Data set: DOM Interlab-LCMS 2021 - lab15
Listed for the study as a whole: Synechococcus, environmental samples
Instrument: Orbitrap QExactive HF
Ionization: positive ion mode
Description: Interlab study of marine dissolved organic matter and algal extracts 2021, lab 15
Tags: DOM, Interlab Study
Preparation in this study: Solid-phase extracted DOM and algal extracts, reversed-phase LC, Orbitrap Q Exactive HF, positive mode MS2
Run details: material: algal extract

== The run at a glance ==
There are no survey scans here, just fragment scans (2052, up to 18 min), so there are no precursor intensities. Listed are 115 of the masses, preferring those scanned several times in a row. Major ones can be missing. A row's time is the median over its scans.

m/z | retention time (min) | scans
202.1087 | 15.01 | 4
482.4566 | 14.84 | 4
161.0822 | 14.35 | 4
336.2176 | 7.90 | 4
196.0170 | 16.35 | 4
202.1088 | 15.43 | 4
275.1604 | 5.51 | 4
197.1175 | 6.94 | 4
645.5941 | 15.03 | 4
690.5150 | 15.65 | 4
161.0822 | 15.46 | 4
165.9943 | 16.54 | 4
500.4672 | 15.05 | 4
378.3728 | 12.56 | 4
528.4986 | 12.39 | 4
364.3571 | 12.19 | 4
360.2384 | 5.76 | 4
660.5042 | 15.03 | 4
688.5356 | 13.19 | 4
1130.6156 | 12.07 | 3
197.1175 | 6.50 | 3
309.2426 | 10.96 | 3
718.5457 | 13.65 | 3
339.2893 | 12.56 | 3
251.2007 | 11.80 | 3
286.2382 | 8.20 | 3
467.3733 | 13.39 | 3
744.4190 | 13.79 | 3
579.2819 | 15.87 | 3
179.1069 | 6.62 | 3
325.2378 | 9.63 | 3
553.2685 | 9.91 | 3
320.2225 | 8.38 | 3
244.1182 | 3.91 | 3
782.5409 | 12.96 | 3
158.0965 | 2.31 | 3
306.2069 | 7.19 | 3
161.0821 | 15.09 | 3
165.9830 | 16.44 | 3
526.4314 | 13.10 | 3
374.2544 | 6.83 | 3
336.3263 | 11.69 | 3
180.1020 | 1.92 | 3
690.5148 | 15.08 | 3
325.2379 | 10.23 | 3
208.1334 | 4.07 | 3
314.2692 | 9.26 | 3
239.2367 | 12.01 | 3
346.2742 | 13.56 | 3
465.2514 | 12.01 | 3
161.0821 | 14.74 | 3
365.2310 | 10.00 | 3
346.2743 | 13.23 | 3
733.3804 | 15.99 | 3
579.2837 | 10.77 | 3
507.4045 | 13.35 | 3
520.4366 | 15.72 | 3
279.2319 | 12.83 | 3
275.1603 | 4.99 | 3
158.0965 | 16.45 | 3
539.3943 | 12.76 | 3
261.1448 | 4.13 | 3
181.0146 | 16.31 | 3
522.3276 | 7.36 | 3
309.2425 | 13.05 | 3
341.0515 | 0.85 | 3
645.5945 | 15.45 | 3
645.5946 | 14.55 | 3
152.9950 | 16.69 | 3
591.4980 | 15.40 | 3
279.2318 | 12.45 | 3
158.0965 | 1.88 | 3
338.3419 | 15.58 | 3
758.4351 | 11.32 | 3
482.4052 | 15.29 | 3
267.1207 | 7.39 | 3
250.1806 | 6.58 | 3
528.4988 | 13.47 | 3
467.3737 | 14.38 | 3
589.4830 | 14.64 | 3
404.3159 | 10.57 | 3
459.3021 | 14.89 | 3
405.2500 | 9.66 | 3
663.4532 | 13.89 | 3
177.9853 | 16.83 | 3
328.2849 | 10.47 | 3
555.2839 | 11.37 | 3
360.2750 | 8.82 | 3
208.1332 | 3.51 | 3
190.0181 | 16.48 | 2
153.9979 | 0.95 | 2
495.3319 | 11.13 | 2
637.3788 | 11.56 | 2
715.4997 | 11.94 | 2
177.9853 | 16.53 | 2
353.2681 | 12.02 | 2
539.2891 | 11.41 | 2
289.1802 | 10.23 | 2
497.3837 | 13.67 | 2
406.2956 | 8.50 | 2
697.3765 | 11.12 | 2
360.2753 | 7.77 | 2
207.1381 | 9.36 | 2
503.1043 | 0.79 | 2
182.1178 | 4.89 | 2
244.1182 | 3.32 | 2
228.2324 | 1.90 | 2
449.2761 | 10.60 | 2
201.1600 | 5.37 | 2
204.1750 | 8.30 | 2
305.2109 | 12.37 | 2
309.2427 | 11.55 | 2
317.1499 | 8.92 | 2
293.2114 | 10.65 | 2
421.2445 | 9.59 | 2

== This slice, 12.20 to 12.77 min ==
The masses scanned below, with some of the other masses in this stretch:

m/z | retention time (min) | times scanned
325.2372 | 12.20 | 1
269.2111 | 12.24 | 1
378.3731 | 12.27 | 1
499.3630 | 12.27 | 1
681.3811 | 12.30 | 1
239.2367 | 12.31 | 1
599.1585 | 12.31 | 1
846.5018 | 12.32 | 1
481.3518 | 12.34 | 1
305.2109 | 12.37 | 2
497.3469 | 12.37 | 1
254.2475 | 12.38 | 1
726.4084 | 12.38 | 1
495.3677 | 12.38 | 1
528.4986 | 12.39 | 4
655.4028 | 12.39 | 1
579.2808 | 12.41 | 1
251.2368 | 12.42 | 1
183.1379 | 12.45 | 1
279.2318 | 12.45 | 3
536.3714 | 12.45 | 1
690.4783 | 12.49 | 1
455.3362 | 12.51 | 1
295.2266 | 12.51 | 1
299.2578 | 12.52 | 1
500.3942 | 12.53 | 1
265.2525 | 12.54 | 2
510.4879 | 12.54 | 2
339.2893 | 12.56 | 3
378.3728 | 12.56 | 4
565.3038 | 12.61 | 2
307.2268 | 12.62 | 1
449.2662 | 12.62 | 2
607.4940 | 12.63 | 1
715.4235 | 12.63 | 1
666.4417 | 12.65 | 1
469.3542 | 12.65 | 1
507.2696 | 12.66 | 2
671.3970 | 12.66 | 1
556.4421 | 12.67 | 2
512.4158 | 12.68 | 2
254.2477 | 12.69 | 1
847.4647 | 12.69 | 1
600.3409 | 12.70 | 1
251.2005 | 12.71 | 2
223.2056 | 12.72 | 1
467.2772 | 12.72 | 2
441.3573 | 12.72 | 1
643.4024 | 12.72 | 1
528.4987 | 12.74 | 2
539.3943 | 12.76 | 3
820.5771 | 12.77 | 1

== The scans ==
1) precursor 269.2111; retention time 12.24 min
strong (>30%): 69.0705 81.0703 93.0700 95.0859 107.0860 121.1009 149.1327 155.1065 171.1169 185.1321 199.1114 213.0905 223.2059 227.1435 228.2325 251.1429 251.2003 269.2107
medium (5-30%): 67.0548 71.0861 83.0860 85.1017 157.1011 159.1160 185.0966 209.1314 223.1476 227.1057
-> Peaks explained: 171.1169 C13H15+, 155.1065 C9H15O2+, 149.1327 C11H17+, 121.1009 C9H13+, 95.0859 C7H11+, 81.0703 C6H9+. Composition C16H29O3+; not identified further.

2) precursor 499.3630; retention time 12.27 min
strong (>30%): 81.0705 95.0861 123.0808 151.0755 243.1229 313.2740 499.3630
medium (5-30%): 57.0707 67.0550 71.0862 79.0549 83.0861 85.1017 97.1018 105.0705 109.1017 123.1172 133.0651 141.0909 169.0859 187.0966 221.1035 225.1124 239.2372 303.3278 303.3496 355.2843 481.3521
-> Assigned ions: 313.2740 C19H37O3+, 151.0755 C9H11O2+, 123.0808 C8H11O+, 95.0861 C7H11+. Best ion formula, uncertain: C28H51O7+.

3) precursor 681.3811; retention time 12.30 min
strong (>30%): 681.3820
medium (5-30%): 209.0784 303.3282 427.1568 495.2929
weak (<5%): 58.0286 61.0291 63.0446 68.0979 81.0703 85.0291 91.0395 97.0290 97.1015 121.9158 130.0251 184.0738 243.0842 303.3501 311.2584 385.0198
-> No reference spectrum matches. No confident formula. Small ions: 97.0290 C5H5O2+, 91.0395 C3H7O3+.

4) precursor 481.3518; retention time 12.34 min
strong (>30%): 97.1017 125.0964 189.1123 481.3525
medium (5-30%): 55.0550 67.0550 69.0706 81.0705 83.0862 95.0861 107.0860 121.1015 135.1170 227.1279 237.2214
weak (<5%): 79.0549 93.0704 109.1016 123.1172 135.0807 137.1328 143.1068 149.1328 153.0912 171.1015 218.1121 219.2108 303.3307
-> Best ion formula, uncertain: C28H49O6+. Confidence 0.81.

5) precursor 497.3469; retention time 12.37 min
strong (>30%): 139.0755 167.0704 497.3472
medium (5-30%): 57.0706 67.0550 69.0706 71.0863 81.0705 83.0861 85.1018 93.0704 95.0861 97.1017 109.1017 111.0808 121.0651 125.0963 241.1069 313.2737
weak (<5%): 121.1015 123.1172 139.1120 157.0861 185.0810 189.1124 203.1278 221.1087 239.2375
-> Best ion formula, uncertain: C28H49O7+. This scan alone may not settle the call. Confidence 0.80.

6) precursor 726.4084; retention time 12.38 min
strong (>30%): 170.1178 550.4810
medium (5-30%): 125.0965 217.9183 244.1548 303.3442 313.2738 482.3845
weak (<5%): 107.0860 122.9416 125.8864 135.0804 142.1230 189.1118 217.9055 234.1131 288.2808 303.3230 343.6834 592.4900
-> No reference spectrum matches. No confident formula. Small ions: 170.1178 C9H16NO2+, 125.0965 C8H13O+.

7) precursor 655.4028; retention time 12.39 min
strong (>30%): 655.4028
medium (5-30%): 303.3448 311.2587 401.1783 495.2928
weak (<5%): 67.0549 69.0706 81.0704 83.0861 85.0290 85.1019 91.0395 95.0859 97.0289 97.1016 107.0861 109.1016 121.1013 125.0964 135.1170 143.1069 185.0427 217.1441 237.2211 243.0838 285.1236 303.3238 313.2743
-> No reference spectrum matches. No confident formula. Small ions: 95.0859 C7H11+, 91.0395 C3H7O3+, 85.0290 C4H5O2+, 83.0861 C6H11+, 81.0704 C6H9+.

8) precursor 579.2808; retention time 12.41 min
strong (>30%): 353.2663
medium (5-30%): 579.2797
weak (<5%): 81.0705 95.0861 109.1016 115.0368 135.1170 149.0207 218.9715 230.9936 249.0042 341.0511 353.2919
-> Likely the lipid SQMG 16:0 (C25H48O11S, [M+Na]+). Confidence 0.85.

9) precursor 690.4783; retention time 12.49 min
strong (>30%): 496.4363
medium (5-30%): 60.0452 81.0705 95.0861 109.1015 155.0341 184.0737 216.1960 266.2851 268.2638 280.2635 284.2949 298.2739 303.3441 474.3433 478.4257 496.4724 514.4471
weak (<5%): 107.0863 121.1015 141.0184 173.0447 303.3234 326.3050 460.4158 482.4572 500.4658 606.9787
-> Best ion formula, uncertain: C36H68NO11+. Confidence 0.51.

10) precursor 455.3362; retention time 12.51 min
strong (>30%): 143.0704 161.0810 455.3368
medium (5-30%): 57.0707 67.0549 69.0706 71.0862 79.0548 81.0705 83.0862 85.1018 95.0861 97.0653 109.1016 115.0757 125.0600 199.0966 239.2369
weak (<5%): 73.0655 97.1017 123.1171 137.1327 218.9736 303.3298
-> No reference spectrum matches. Tentative formulas, best first: C26H47O6+ 0.84. If right, neutral C26H46O6, [M+H]+. Small ions: 143.0704 C7H11O3+, 95.0861 C7H11+, 71.0862 C5H11+, 69.0706 C5H9+, 57.0707 C4H9+.

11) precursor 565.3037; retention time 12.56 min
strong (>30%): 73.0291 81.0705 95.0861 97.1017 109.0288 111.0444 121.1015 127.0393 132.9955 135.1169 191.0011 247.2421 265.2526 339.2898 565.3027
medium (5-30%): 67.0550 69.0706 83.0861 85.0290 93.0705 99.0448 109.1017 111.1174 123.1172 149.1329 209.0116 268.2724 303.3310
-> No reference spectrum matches. Tentative formulas, best first: C27H49O10S+ 0.69. If right, neutral C27H48O10S, [M+H]+. Small ions: 127.0393 C6H7O3+, 111.0444 C6H7O2+, 109.0288 C6H5O2+, 95.0861 C7H11+, 81.0705 C6H9+.

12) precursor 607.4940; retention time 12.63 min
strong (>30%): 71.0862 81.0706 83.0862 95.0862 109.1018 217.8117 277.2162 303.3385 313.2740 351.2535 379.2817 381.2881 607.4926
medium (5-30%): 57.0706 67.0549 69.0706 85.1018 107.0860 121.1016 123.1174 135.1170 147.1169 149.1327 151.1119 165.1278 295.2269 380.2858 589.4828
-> Best ion formula, uncertain: C37H67O6+. Confidence 0.85.

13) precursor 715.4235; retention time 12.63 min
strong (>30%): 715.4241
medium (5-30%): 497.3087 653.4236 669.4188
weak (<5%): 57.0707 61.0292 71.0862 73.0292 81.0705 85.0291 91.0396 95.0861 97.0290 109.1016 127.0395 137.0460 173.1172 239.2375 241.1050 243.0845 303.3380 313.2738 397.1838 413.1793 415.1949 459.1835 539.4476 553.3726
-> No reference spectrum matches. Tentative formulas, best first: C33H59N6O11+ 0.14; C35H64NaO13+ 0.13. Neutral losses: CH2O2 to 669.4188. Small ions: 137.0460 C5H5N4O+, 97.0290 C5H5O2+, 95.0861 C7H11+, 91.0396 C3H7O3+, 85.0291 C4H5O2+.

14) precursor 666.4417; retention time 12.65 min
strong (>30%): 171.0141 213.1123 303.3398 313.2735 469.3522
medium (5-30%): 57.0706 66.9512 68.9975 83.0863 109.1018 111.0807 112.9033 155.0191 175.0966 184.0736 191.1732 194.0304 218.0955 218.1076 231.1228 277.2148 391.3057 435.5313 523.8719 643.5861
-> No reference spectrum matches. No confident formula. Small ions: 111.0807 C7H11O+, 109.1018 C8H13+, 83.0863 C6H11+, 57.0706 C4H9+.

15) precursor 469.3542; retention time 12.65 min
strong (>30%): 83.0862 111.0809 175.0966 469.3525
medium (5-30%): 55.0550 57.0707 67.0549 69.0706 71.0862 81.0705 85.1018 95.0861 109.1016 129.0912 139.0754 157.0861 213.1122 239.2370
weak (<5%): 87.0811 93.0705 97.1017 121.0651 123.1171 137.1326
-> Best ion formula, uncertain: C27H49O6+. Confidence 0.88.

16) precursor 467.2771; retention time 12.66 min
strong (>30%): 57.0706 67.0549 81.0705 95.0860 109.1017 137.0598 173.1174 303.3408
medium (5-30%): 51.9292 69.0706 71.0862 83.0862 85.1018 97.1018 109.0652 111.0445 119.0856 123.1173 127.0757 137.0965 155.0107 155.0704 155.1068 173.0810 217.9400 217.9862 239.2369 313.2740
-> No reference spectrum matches. Tentative formulas, best first: C22H44O8P+ 0.69; C27H40NaO5+ 0.09. If right, neutral C22H43O8P, [M+H]+. Small ions: 109.1017 C8H13+, 95.0860 C7H11+, 81.0705 C6H9+, 67.0549 C5H7+, 57.0706 C4H9+.

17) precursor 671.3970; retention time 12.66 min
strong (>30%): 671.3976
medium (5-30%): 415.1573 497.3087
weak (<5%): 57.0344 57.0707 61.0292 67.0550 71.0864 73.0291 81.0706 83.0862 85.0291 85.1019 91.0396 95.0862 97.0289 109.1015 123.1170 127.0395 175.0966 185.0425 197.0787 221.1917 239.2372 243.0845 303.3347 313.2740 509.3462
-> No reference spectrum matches. No confident formula. Small ions: 127.0395 C6H7O3+, 97.0289 C5H5O2+, 95.0862 C7H11+, 91.0396 C3H7O3+, 85.0291 C4H5O2+.

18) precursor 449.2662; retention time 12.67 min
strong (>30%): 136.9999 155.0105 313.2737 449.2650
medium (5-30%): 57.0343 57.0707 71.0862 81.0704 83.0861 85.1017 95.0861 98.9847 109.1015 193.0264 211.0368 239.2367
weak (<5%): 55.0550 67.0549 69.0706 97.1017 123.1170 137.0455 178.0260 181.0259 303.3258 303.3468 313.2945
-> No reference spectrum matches. Tentative formulas, best first: C22H42O7P+ 0.45. Small ions: 95.0861 C7H11+, 85.1017 C6H13+, 81.0704 C6H9+, 71.0862 C5H11+, 57.0707 C4H9+.

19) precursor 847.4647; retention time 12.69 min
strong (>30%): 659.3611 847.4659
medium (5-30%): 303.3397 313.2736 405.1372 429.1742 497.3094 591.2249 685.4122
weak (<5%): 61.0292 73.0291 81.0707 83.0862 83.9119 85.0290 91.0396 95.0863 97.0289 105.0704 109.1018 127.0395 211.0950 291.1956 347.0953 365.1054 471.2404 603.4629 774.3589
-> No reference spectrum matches. No confident formula. Neutral losses: C6H10O5 to 685.4122. Small ions: 127.0395 C6H7O3+, 105.0704 C8H9+, 97.0289 C5H5O2+, 91.0396 C3H7O3+, 85.0290 C4H5O2+.

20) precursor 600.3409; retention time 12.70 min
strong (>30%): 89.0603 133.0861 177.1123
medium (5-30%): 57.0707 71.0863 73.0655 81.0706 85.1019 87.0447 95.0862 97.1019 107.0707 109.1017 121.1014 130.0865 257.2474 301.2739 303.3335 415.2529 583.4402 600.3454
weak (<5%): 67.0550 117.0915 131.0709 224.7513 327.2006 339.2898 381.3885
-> Best ion formula, uncertain: C27H54NO11S+. This ion alone may not settle the call. Confidence 0.72.

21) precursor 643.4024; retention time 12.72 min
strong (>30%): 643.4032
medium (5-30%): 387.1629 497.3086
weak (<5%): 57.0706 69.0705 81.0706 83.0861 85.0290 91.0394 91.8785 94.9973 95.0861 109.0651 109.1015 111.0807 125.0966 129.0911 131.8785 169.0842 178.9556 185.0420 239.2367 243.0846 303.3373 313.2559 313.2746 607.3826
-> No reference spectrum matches. Tentative formulas, best first: C32H60NaO11+ 0.18. Small ions: 95.0861 C7H11+, 91.0394 C3H7O3+, 85.0290 C4H5O2+, 81.0706 C6H9+, 57.0706 C4H9+.

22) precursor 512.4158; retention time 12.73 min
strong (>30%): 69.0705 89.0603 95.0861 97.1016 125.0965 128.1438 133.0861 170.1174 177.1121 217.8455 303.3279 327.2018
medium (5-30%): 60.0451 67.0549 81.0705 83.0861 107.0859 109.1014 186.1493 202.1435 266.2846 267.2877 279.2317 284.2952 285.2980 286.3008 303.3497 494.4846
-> Best ion formula, uncertain: C26H58NO8+. Confidence 0.62.

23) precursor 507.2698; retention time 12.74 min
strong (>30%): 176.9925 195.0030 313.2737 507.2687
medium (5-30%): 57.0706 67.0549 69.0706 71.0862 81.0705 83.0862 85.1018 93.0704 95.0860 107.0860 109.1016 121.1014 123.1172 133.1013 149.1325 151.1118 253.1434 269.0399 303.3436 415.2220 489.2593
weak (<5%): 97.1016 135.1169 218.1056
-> Peaks explained: 313.2737 C19H37O3+, 195.0030 C3H9NaO6P+, 176.9925 C3H7NaO5P+, 81.0705 C6H9+. Likely the lipid LPG 16:0 (C22H45O9P, [M+Na]+). Confidence 0.88.

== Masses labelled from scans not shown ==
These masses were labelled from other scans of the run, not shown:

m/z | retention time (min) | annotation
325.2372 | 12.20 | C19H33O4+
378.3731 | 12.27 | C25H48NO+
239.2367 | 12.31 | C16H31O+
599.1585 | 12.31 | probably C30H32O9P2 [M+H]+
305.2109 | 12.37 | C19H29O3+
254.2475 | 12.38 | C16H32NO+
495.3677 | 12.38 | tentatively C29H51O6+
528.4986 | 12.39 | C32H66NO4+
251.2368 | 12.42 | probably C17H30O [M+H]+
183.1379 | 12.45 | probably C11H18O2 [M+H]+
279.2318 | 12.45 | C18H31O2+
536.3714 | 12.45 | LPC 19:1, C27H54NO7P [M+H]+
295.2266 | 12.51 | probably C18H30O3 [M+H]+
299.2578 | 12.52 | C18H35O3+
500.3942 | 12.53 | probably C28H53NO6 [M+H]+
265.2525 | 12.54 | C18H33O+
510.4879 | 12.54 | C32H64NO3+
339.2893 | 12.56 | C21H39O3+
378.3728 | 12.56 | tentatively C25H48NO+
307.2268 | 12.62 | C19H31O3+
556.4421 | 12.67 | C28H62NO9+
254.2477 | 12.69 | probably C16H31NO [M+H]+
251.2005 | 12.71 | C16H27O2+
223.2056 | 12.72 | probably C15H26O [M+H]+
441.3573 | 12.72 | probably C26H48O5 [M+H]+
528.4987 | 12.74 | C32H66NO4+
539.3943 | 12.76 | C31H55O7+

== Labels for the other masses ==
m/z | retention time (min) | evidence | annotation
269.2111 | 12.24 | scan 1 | probably C16H29O3+
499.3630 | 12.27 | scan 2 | tentatively C28H51O7+
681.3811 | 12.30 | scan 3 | not assigned
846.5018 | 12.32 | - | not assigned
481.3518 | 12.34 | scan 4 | tentatively C28H49O6+
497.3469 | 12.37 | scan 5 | tentatively C28H49O7+
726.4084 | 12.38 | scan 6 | not assigned
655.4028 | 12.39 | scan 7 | not assigned
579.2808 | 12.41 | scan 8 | likely SQMG 16:0, C25H48O11S [M+Na]+
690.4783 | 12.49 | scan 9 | tentatively C36H68NO11+
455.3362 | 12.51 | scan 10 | not assigned
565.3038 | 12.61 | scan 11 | not assigned
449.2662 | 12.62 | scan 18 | not assigned
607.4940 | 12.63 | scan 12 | tentatively C37H67O6+
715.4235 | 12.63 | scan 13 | not assigned
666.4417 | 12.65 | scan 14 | not assigned
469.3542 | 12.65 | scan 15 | tentatively C27H49O6+
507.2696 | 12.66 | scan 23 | likely LPG 16:0, C22H45O9P [M+Na]+
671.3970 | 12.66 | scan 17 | not assigned
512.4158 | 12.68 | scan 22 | tentatively C26H58NO8+
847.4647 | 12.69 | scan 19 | not assigned
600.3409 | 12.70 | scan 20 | tentatively C27H54NO11S+
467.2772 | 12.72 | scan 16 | not assigned
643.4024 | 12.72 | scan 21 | not assigned
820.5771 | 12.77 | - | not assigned